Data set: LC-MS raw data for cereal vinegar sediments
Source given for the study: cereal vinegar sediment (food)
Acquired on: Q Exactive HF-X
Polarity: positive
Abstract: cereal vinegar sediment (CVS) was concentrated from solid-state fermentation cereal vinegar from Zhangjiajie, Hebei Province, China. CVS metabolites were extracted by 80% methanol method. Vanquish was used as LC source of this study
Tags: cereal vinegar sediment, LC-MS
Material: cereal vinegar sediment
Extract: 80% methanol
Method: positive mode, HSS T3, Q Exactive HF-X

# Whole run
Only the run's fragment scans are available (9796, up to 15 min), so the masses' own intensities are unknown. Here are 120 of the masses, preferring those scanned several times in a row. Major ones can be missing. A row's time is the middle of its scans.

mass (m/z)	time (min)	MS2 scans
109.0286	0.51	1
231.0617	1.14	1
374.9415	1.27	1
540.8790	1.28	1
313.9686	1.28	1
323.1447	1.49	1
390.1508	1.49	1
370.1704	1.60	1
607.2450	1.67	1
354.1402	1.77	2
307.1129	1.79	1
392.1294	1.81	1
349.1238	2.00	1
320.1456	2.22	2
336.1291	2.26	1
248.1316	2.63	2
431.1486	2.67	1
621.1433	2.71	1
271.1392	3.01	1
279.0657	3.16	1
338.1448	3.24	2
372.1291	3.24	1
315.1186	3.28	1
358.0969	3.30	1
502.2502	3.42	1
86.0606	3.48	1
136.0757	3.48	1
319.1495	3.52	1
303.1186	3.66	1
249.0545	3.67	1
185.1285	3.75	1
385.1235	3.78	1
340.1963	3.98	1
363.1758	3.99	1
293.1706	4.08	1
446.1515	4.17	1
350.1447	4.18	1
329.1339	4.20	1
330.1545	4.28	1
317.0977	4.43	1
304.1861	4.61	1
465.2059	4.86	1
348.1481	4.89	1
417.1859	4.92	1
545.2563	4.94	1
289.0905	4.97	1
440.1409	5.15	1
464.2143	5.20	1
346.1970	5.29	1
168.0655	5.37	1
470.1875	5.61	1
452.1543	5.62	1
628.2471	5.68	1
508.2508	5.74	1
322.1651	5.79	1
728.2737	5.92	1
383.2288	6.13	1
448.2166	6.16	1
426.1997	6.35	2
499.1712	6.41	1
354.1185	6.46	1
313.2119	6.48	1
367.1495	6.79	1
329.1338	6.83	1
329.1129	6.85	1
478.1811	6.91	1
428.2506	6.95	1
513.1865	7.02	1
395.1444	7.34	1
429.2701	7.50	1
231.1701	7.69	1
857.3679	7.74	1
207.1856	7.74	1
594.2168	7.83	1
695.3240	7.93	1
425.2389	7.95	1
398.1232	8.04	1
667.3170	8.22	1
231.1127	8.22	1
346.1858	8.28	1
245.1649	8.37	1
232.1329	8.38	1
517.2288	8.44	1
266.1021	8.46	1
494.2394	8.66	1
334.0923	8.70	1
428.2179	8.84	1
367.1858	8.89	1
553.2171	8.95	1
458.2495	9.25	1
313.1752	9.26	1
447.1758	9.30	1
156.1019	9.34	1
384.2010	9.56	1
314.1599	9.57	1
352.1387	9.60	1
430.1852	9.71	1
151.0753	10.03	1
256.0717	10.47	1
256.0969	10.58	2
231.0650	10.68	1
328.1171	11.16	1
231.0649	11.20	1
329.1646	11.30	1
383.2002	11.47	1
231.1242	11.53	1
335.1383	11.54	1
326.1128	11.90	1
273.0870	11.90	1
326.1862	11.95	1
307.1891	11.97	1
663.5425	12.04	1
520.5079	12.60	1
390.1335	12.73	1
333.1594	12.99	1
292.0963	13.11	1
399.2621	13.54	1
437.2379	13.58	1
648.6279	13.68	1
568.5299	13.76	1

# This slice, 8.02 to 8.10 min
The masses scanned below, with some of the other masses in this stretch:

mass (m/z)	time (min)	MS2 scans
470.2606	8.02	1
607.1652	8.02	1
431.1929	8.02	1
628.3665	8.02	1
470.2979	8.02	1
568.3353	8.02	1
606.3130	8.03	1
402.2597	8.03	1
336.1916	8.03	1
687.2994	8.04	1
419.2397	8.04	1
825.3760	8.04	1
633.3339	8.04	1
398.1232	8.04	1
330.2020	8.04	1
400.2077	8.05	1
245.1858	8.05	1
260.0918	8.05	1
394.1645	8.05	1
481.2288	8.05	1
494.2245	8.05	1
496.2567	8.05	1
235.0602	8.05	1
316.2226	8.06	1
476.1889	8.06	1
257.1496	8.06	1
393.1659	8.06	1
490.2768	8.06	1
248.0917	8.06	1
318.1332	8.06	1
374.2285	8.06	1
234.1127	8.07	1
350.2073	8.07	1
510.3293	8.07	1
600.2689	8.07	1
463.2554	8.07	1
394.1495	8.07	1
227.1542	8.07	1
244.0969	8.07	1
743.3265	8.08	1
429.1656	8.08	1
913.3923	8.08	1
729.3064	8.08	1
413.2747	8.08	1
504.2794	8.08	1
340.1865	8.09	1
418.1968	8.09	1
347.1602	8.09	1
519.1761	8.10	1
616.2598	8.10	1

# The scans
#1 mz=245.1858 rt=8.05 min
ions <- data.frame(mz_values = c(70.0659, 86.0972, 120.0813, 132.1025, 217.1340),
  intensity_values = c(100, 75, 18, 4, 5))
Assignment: Likely formula C12H24N2O3 ([M+H]+, ion C12H25N2O3+).
Peak formulas, by exact mass: 132.1025 C6H14NO2+; 120.0813 C8H10N+; 86.0972 C5H12N+; 70.0659 C4H8N+
Candidates for C12H24N2O3 [M+H]+, with the chance of each: Isoleucylisoleucine, CCC(C)C(N)C(=O)NC(C(=O)O)C(C)CC 0.08; H-Leu-Ile-OH, CCC(C)C(NC(=O)C(N)CC(C)C)C(=O)O 0.06; Leucylleucine, CC(C)CC(N)C(=O)NC(CC(C)C)C(=O)O 0.05; H-Ile-Leu-OH, CCC(C)C(N)C(=O)NC(CC(C)C)C(=O)O 0.04; none of these 0.77

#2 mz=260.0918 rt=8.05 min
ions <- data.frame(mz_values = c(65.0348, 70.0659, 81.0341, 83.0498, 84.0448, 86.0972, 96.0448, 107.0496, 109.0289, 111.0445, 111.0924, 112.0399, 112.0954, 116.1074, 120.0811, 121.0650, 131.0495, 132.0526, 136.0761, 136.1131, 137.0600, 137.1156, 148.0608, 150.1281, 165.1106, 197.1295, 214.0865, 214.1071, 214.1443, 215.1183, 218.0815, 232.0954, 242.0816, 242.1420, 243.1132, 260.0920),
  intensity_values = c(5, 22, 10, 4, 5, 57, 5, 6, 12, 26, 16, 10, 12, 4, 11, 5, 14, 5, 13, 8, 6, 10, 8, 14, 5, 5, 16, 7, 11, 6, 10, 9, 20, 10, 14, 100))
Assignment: The ion is C14H14NO4+.

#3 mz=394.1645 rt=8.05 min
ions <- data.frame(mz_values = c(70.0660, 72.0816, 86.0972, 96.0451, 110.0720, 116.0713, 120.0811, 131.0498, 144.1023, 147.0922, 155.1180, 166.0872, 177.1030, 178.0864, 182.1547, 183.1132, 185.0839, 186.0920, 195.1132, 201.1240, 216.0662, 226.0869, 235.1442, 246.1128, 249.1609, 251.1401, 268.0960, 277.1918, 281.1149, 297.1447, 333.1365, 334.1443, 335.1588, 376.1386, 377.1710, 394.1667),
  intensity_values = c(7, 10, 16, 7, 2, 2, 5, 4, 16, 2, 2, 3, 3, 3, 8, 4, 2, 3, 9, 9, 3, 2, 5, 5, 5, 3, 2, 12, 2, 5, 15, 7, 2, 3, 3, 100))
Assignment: Neutral losses: C2H4O2 to 334.1443. Fragments with one fitting formula: 166.0872 C9H12NO2+, 147.0922 C9H11N2+, 144.1023 C7H14NO2+, 120.0811 C8H10N+, 116.0713 C5H10NO2+, 110.0720 C5H8N3+, 96.0451 C5H6NO+, 86.0972 C5H12N+, 72.0816 C4H10N+, 70.0660 C4H8N+. Candidate ion formulas, none certain: C15H28N3O7S+ 0.08.

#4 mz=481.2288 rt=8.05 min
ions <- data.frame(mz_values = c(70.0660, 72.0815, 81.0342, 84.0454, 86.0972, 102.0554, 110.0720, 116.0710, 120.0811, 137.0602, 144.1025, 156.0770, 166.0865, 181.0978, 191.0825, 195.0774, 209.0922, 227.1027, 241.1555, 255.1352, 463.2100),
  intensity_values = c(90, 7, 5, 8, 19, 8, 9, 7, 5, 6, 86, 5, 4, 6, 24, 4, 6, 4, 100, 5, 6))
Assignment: Fragments with one fitting formula: 144.1025 C7H14NO2+, 116.0710 C5H10NO2+, 110.0720 C5H8N3+, 102.0554 C4H8NO2+, 86.0972 C5H12N+, 84.0454 C4H6NO+, 72.0815 C4H10N+, 70.0660 C4H8N+. Candidate ion formulas, none certain: C22H33N4O8+ 0.13.

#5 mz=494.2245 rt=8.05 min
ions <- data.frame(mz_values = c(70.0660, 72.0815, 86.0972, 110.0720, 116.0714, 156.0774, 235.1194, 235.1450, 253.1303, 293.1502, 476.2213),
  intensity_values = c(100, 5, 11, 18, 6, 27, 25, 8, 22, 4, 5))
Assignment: Best ion formula, uncertain: C22H32N5O8+.
Peak formulas, by exact mass: 293.1502 C15H21N2O4+; 235.1450 C13H19N2O2+; 156.0774 C6H10N3O2+; 116.0714 C5H10NO2+; 110.0720 C5H8N3+; 86.0972 C5H12N+; 72.0815 C4H10N+; 70.0660 C4H8N+

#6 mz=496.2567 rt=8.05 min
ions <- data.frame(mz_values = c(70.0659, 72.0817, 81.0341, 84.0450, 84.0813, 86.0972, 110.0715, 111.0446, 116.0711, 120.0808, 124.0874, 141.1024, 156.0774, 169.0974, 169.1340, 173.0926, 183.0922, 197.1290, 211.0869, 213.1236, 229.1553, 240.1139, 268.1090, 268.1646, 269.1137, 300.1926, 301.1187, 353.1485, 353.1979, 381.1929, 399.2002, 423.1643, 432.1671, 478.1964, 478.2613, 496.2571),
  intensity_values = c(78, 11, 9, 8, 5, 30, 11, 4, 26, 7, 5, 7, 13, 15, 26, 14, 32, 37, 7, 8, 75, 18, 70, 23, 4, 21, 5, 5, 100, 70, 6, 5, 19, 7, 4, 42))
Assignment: Fragments with one fitting formula: 173.0926 C7H13N2O3+, 156.0774 C6H10N3O2+, 120.0808 C8H10N+, 116.0711 C5H10NO2+, 110.0715 C5H8N3+, 86.0972 C5H12N+, 84.0813 C5H10N+, 84.0450 C4H6NO+, 81.0341 C5H5O+, 72.0817 C4H10N+, 70.0659 C4H8N+.

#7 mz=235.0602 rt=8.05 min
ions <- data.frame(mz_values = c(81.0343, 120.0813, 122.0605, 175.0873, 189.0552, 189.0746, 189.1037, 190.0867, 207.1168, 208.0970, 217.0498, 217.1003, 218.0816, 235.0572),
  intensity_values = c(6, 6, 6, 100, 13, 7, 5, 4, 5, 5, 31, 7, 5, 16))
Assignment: Best ion formula, uncertain: C12H11O5+.

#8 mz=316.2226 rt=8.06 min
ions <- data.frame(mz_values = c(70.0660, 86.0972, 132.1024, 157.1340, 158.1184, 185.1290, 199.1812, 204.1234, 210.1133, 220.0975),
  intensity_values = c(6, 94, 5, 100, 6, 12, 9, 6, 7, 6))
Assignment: Likely formula C15H29N3O4 ([M+H]+, ion C15H30N3O4+).
Peak formulas, by exact mass: 204.1234 C9H18NO4+; 199.1812 C11H23N2O+; 185.1290 C9H17N2O2+; 158.1184 C8H16NO2+; 157.1340 C8H17N2O+; 132.1024 C6H14NO2+; 86.0972 C5H12N+; 70.0660 C4H8N+
Candidates for C15H29N3O4 [M+H]+, with the chance of each: Ala-Ile-Ile, CCC(C)C(NC(=O)C(NC(=O)C(C)N)C(C)CC)C(=O)O 0.08; Ala-Ile-Leu, CCC(C)C(NC(=O)C(C)N)C(=O)NC(CC(C)C)C(=O)O 0.06; Ala-Leu-Ile, CCC(C)C(NC(=O)C(CC(C)C)NC(=O)C(C)N)C(=O)O 0.05; Ala-Leu-Leu, CC(C)CC(NC(=O)C(CC(C)C)NC(=O)C(C)N)C(=O)O 0.03; none of these 0.78

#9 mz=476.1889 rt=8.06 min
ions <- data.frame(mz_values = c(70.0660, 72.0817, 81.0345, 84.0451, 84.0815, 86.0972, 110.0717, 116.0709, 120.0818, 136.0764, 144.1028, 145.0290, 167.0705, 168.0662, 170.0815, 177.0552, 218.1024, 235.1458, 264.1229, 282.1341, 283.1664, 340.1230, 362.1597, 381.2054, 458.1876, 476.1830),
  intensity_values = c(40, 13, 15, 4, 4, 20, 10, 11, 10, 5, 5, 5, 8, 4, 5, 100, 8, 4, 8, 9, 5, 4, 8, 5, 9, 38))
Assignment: Fragments with one fitting formula: 144.1028 C7H14NO2+, 120.0818 C8H10N+, 116.0709 C5H10NO2+, 110.0717 C5H8N3+, 86.0972 C5H12N+, 81.0345 C5H5O+, 72.0817 C4H10N+, 70.0660 C4H8N+.

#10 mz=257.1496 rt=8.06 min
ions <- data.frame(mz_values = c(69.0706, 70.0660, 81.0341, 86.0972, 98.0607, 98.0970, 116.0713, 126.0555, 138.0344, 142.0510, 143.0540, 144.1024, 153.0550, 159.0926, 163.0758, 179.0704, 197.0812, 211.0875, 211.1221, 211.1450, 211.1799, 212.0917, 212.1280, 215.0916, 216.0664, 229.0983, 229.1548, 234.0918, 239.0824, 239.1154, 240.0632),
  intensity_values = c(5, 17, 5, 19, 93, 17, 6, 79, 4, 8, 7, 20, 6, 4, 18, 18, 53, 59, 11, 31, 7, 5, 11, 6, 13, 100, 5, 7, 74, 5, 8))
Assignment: Best ion formula, uncertain: C12H21N2O4+.
Peak formulas, by exact mass: 229.1548 C11H21N2O3+ loss of CO; 211.1450 C11H19N2O2+ loss of CH2O2; 211.1221 C11H17NO3+•; 197.0812 C10H13O4+ loss of C2H8N2; 179.0704 C10H11O3+; 163.0758 C10H11O2+; 159.0926 C10H11N2+; 153.0550 C8H9O3+; 144.1024 C7H14NO2+; 142.0510 C6H8NO3+; 126.0555 C6H8NO2+; 116.0713 C5H10NO2+; 98.0970 C6H12N+; 98.0607 C5H8NO+; 86.0972 C5H12N+; 81.0341 C5H5O+; 70.0660 C4H8N+; 69.0706 C5H9+

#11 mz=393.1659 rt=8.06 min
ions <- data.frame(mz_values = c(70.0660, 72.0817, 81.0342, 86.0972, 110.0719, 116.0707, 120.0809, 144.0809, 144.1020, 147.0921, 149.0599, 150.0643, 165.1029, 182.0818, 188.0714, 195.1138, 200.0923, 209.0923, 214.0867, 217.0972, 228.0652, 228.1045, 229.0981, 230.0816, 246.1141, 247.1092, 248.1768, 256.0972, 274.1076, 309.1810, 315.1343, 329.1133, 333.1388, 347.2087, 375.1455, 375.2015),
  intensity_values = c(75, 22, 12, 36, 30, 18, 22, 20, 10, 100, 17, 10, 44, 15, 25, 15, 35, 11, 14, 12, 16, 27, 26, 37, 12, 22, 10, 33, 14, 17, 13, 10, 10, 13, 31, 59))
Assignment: Neutral losses: C6H10O4 to 247.1092. Fragments with one fitting formula: 165.1029 C9H13N2O+, 147.0921 C9H11N2+, 144.0809 C10H10N+, 120.0809 C8H10N+, 116.0707 C5H10NO2+, 110.0719 C5H8N3+, 86.0972 C5H12N+, 81.0342 C5H5O+, 72.0817 C4H10N+, 70.0660 C4H8N+.

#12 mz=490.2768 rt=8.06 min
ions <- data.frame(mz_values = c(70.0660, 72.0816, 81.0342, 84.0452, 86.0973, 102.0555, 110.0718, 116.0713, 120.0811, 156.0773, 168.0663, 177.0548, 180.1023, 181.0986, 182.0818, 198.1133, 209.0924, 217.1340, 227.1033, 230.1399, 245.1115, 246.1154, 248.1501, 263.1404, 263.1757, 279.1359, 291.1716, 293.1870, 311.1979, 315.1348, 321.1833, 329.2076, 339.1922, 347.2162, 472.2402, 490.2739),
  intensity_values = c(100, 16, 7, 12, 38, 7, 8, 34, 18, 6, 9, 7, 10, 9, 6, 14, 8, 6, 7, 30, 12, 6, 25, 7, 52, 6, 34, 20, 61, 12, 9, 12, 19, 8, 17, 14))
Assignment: Fragments with one fitting formula: 168.0663 C8H10NO3+, 156.0773 C6H10N3O2+, 120.0811 C8H10N+, 116.0713 C5H10NO2+, 110.0718 C5H8N3+, 102.0555 C4H8NO2+, 86.0973 C5H12N+, 84.0452 C4H6NO+, 81.0342 C5H5O+, 72.0816 C4H10N+, 70.0660 C4H8N+.

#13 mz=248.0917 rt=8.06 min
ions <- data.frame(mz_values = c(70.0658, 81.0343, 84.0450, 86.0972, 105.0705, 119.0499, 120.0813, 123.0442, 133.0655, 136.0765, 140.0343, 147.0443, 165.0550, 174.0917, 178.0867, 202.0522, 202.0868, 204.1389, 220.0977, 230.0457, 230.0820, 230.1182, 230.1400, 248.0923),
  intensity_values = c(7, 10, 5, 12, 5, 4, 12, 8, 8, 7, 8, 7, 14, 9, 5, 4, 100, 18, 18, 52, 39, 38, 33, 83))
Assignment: Likely formula C13H13NO4 ([M+H]+, ion C13H14NO4+).
Peak formulas, by exact mass: 248.0923 precursor; 230.0820 C13H12NO3+ loss of H2O; 220.0977 C12H14NO3+ loss of CO; 202.0868 C12H12NO2+ loss of CH2O2; 178.0867 C10H12NO2+ loss of C3H2O2; 174.0917 C11H12NO+ loss of C2H2O3; 165.0550 C9H9O3+ loss of C4H5NO; 147.0443 C9H7O2+; 140.0343 C6H6NO3+; 136.0765 C8H10NO+; 133.0655 C9H9O+; 123.0442 C7H7O2+; 120.0813 C8H10N+; 119.0499 C8H7O+; 105.0705 C8H9+; 84.0450 C4H6NO+; 81.0343 C5H5O+; 70.0658 C4H8N+
Candidates for C13H13NO4 [M+H]+, with the chance of each: 2-(but-2-ynoylamino)-3-(4-hydroxyphenyl)propanoic acid, CC#CC(=O)NC(Cc1ccc(O)cc1)C(=O)O 0.31; none of these 0.69

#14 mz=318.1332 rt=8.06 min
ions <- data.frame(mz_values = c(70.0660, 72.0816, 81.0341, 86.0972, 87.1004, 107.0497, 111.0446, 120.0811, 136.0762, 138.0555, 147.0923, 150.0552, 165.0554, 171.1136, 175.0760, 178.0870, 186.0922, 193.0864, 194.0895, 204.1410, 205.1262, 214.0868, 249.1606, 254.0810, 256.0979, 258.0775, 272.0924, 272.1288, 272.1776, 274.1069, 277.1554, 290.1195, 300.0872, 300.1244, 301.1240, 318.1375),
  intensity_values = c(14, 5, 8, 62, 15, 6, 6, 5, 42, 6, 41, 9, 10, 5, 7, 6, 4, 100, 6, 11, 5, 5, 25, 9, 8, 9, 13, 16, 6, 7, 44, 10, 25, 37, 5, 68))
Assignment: Likely formula C17H19NO5 ([M+H]+, ion C17H20NO5+).
Peak formulas, by exact mass: 318.1375 precursor; 300.1244 C17H18NO4+ loss of H2O; 272.1288 C16H18NO3+ loss of CH2O2; 272.0924 C15H14NO4+ loss of C2H6O; 258.0775 C14H12NO4+ loss of C3H8O; 256.0979 C15H14NO3+ loss of C2H6O2; 214.0868 C13H12NO2+; 193.0864 C11H13O3+; 186.0922 C12H12NO+; 178.0870 C10H12NO2+; 175.0760 C11H11O2+; 165.0554 C9H9O3+; 150.0552 C8H8NO2+; 138.0555 C7H8NO2+; 136.0762 C8H10NO+; 120.0811 C8H10N+; 111.0446 C6H7O2+; 107.0497 C7H7O+; 86.0972 C5H12N+; 81.0341 C5H5O+; 72.0816 C4H10N+; 70.0660 C4H8N+

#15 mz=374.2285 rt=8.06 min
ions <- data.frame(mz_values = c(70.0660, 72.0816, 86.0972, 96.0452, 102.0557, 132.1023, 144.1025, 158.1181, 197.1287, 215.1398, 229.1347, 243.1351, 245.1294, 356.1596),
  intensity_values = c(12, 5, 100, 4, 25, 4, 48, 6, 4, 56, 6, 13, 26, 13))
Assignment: Likely formula C17H31N3O6 ([M+H]+, ion C17H32N3O6+).
Peak formulas, by exact mass: 245.1294 C14H17N2O2+; 243.1351 C11H19N2O4+; 229.1347 C14H17N2O+; 215.1398 C10H19N2O3+; 197.1287 C10H17N2O2+; 158.1181 C8H16NO2+; 144.1025 C7H14NO2+; 132.1023 C6H14NO2+; 102.0557 C4H8NO2+; 96.0452 C5H6NO+; 86.0972 C5H12N+; 72.0816 C4H10N+; 70.0660 C4H8N+

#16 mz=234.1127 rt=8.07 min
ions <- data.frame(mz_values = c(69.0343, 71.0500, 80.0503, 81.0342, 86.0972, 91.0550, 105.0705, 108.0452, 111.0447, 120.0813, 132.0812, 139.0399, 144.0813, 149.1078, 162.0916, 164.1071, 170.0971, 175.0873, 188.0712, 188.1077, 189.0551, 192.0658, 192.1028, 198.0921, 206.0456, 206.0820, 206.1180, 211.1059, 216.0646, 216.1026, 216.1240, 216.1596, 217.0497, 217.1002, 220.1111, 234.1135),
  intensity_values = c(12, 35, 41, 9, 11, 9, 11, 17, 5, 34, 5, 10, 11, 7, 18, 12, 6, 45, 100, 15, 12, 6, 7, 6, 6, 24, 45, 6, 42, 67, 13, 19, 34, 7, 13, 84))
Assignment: Likely formula C13H15NO3 ([M+H]+, ion C13H16NO3+).
Peak formulas, by exact mass: 234.1135 precursor; 216.1026 C13H14NO2+ loss of H2O; 206.1180 C12H16NO2+ loss of CO; 206.0820 C11H12NO3+ loss of C2H4; 198.0921 C13H12NO+ loss of 2 H2O; 192.1028 C11H14NO2+ loss of C2H2O; 192.0658 C10H10NO3+ loss of C3H6; 189.0551 C11H9O3+ loss of C2H7N; 188.1077 C12H14NO+ loss of CH2O2; 188.0712 C11H10NO2+ loss of C2H6O; 170.0971 C12H12N+ loss of CH2O2 + H2O; 164.1071 C10H14NO+ loss of C3H2O2; 162.0916 C10H12NO+ loss of C3H4O2; 144.0813 C10H10N+ loss of C3H6O3; 139.0399 C7H7O3+ loss of C6H9N; 132.0812 C9H10N+; 120.0813 C8H10N+; 111.0447 C6H7O2+; 108.0452 C6H6NO+; 105.0705 C8H9+; 91.0550 C7H7+; 86.0972 C5H12N+; 81.0342 C5H5O+; 80.0503 C5H6N+; 71.0500 C4H7O+; 69.0343 C4H5O+

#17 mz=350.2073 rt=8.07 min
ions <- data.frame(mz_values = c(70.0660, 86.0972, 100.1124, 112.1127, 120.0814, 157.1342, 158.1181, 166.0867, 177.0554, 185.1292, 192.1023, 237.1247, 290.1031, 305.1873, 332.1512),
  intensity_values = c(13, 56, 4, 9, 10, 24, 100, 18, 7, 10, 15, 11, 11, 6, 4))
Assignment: Tentatively Ile-Ala-Phe, CCC(C)C(N)C(=O)NC(C)C(=O)NC(Cc1ccccc1)C(=O)O or a related isomer (C18H27N3O4, [M+H]+).
Peak formulas, by exact mass: 305.1873 C17H25N2O3+ loss of CH3NO; 237.1247 C12H17N2O3+; 192.1023 C11H14NO2+; 185.1292 C9H17N2O2+; 177.0554 C10H9O3+; 166.0867 C9H12NO2+; 158.1181 C8H16NO2+; 157.1342 C8H17N2O+; 120.0814 C8H10N+; 112.1127 C7H14N+; 100.1124 C6H14N+; 86.0972 C5H12N+; 70.0660 C4H8N+

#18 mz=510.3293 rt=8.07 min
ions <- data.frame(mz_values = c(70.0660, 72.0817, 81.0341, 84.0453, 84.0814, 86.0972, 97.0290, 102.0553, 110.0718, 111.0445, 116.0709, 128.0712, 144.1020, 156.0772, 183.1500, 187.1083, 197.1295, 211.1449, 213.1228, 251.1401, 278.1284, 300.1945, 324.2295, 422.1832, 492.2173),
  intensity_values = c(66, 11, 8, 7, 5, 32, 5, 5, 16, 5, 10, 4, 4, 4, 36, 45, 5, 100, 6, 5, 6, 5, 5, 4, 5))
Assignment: Likely formula C25H43N5O6 ([M+H]+, ion C25H44N5O6+). Likely class: Polypeptides.
Peak formulas, by exact mass: 324.2295 C17H30N3O3+; 251.1401 C13H19N2O3+; 211.1449 C11H19N2O2+; 197.1295 C10H17N2O2+; 187.1083 C8H15N2O3+; 183.1500 C10H19N2O+; 156.0772 C6H10N3O2+; 144.1020 C7H14NO2+; 128.0712 C6H10NO2+; 116.0709 C5H10NO2+; 111.0445 C6H7O2+; 110.0718 C5H8N3+; 102.0553 C4H8NO2+; 97.0290 C5H5O2+; 86.0972 C5H12N+; 84.0814 C5H10N+; 84.0453 C4H6NO+; 81.0341 C5H5O+; 72.0817 C4H10N+; 70.0660 C4H8N+

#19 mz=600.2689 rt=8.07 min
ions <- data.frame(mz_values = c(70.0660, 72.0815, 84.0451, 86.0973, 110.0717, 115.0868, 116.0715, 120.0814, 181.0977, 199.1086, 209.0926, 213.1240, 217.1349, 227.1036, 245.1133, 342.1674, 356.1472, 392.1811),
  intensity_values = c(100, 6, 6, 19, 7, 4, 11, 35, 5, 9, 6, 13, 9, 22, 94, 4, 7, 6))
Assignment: Likely formula C29H37N5O9 ([M+H]+, ion C29H38N5O9+).
Peak formulas, by exact mass: 356.1472 C15H22N3O7+; 342.1674 C15H24N3O6+; 245.1133 C8H15N5O4+•; 227.1036 C10H15N2O4+; 217.1349 C13H17N2O+; 213.1240 C10H17N2O3+; 209.0926 C10H13N2O3+; 199.1086 C9H15N2O3+; 181.0977 C9H13N2O2+; 120.0814 C8H10N+; 116.0715 C5H10NO2+; 115.0868 C5H11N2O+; 110.0717 C5H8N3+; 86.0973 C5H12N+; 84.0451 C4H6NO+; 72.0815 C4H10N+; 70.0660 C4H8N+
Candidates for C29H37N5O9 [M+H]+, with the chance of each: O=C(O)CCC(NC(=O)C1CCCN1C(=O)C(Cc1ccccc1)NC(=O)C1CCCN1C(=O)C1CCC(=O)N1)C(=O)O (in silico) 0.15; none of these 0.85

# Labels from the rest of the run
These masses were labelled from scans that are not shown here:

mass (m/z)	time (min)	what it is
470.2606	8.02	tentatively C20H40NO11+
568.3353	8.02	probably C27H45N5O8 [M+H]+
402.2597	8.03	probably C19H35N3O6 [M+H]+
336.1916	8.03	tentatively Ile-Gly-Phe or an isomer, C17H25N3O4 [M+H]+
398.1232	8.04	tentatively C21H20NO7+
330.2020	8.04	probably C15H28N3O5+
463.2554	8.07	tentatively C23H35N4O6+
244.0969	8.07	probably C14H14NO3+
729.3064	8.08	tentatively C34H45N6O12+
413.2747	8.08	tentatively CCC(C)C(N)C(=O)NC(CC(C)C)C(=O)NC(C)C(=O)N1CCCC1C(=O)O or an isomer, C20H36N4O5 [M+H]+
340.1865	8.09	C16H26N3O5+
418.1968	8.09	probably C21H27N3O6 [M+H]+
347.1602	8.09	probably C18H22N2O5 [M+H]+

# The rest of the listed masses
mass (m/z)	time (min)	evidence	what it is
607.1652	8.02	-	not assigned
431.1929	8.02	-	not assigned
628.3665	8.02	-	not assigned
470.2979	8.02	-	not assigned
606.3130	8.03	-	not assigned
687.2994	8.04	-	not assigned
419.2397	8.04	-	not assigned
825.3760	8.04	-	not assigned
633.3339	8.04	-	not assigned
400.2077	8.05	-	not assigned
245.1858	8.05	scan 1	probably C12H24N2O3 [M+H]+
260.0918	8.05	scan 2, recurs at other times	probably C14H14NO4+ (perhaps background, or a peak's tail)
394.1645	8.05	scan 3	not assigned
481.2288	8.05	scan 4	not assigned
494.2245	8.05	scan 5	tentatively C22H32N5O8+
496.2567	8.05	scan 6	not assigned
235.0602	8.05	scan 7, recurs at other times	tentatively C12H11O5+ (perhaps background, or a peak's tail)
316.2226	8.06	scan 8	probably C15H29N3O4 [M+H]+
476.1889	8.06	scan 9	not assigned
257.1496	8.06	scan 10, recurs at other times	tentatively C12H21N2O4+ (perhaps background, or a peak's tail)
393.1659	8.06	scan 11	not assigned
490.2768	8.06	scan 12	not assigned
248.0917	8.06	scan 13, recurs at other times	probably C13H13NO4 [M+H]+ (perhaps background, or a peak's tail)
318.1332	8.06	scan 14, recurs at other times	probably C17H19NO5 [M+H]+ (perhaps background, or a peak's tail)
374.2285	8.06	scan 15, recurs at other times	probably C17H31N3O6 [M+H]+ (perhaps background, or a peak's tail)
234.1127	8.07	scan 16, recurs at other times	probably C13H15NO3 [M+H]+ (perhaps background, or a peak's tail)
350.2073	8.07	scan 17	tentatively Ile-Ala-Phe or an isomer, C18H27N3O4 [M+H]+
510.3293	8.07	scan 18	probably C25H43N5O6 [M+H]+
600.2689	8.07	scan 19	probably C29H37N5O9 [M+H]+
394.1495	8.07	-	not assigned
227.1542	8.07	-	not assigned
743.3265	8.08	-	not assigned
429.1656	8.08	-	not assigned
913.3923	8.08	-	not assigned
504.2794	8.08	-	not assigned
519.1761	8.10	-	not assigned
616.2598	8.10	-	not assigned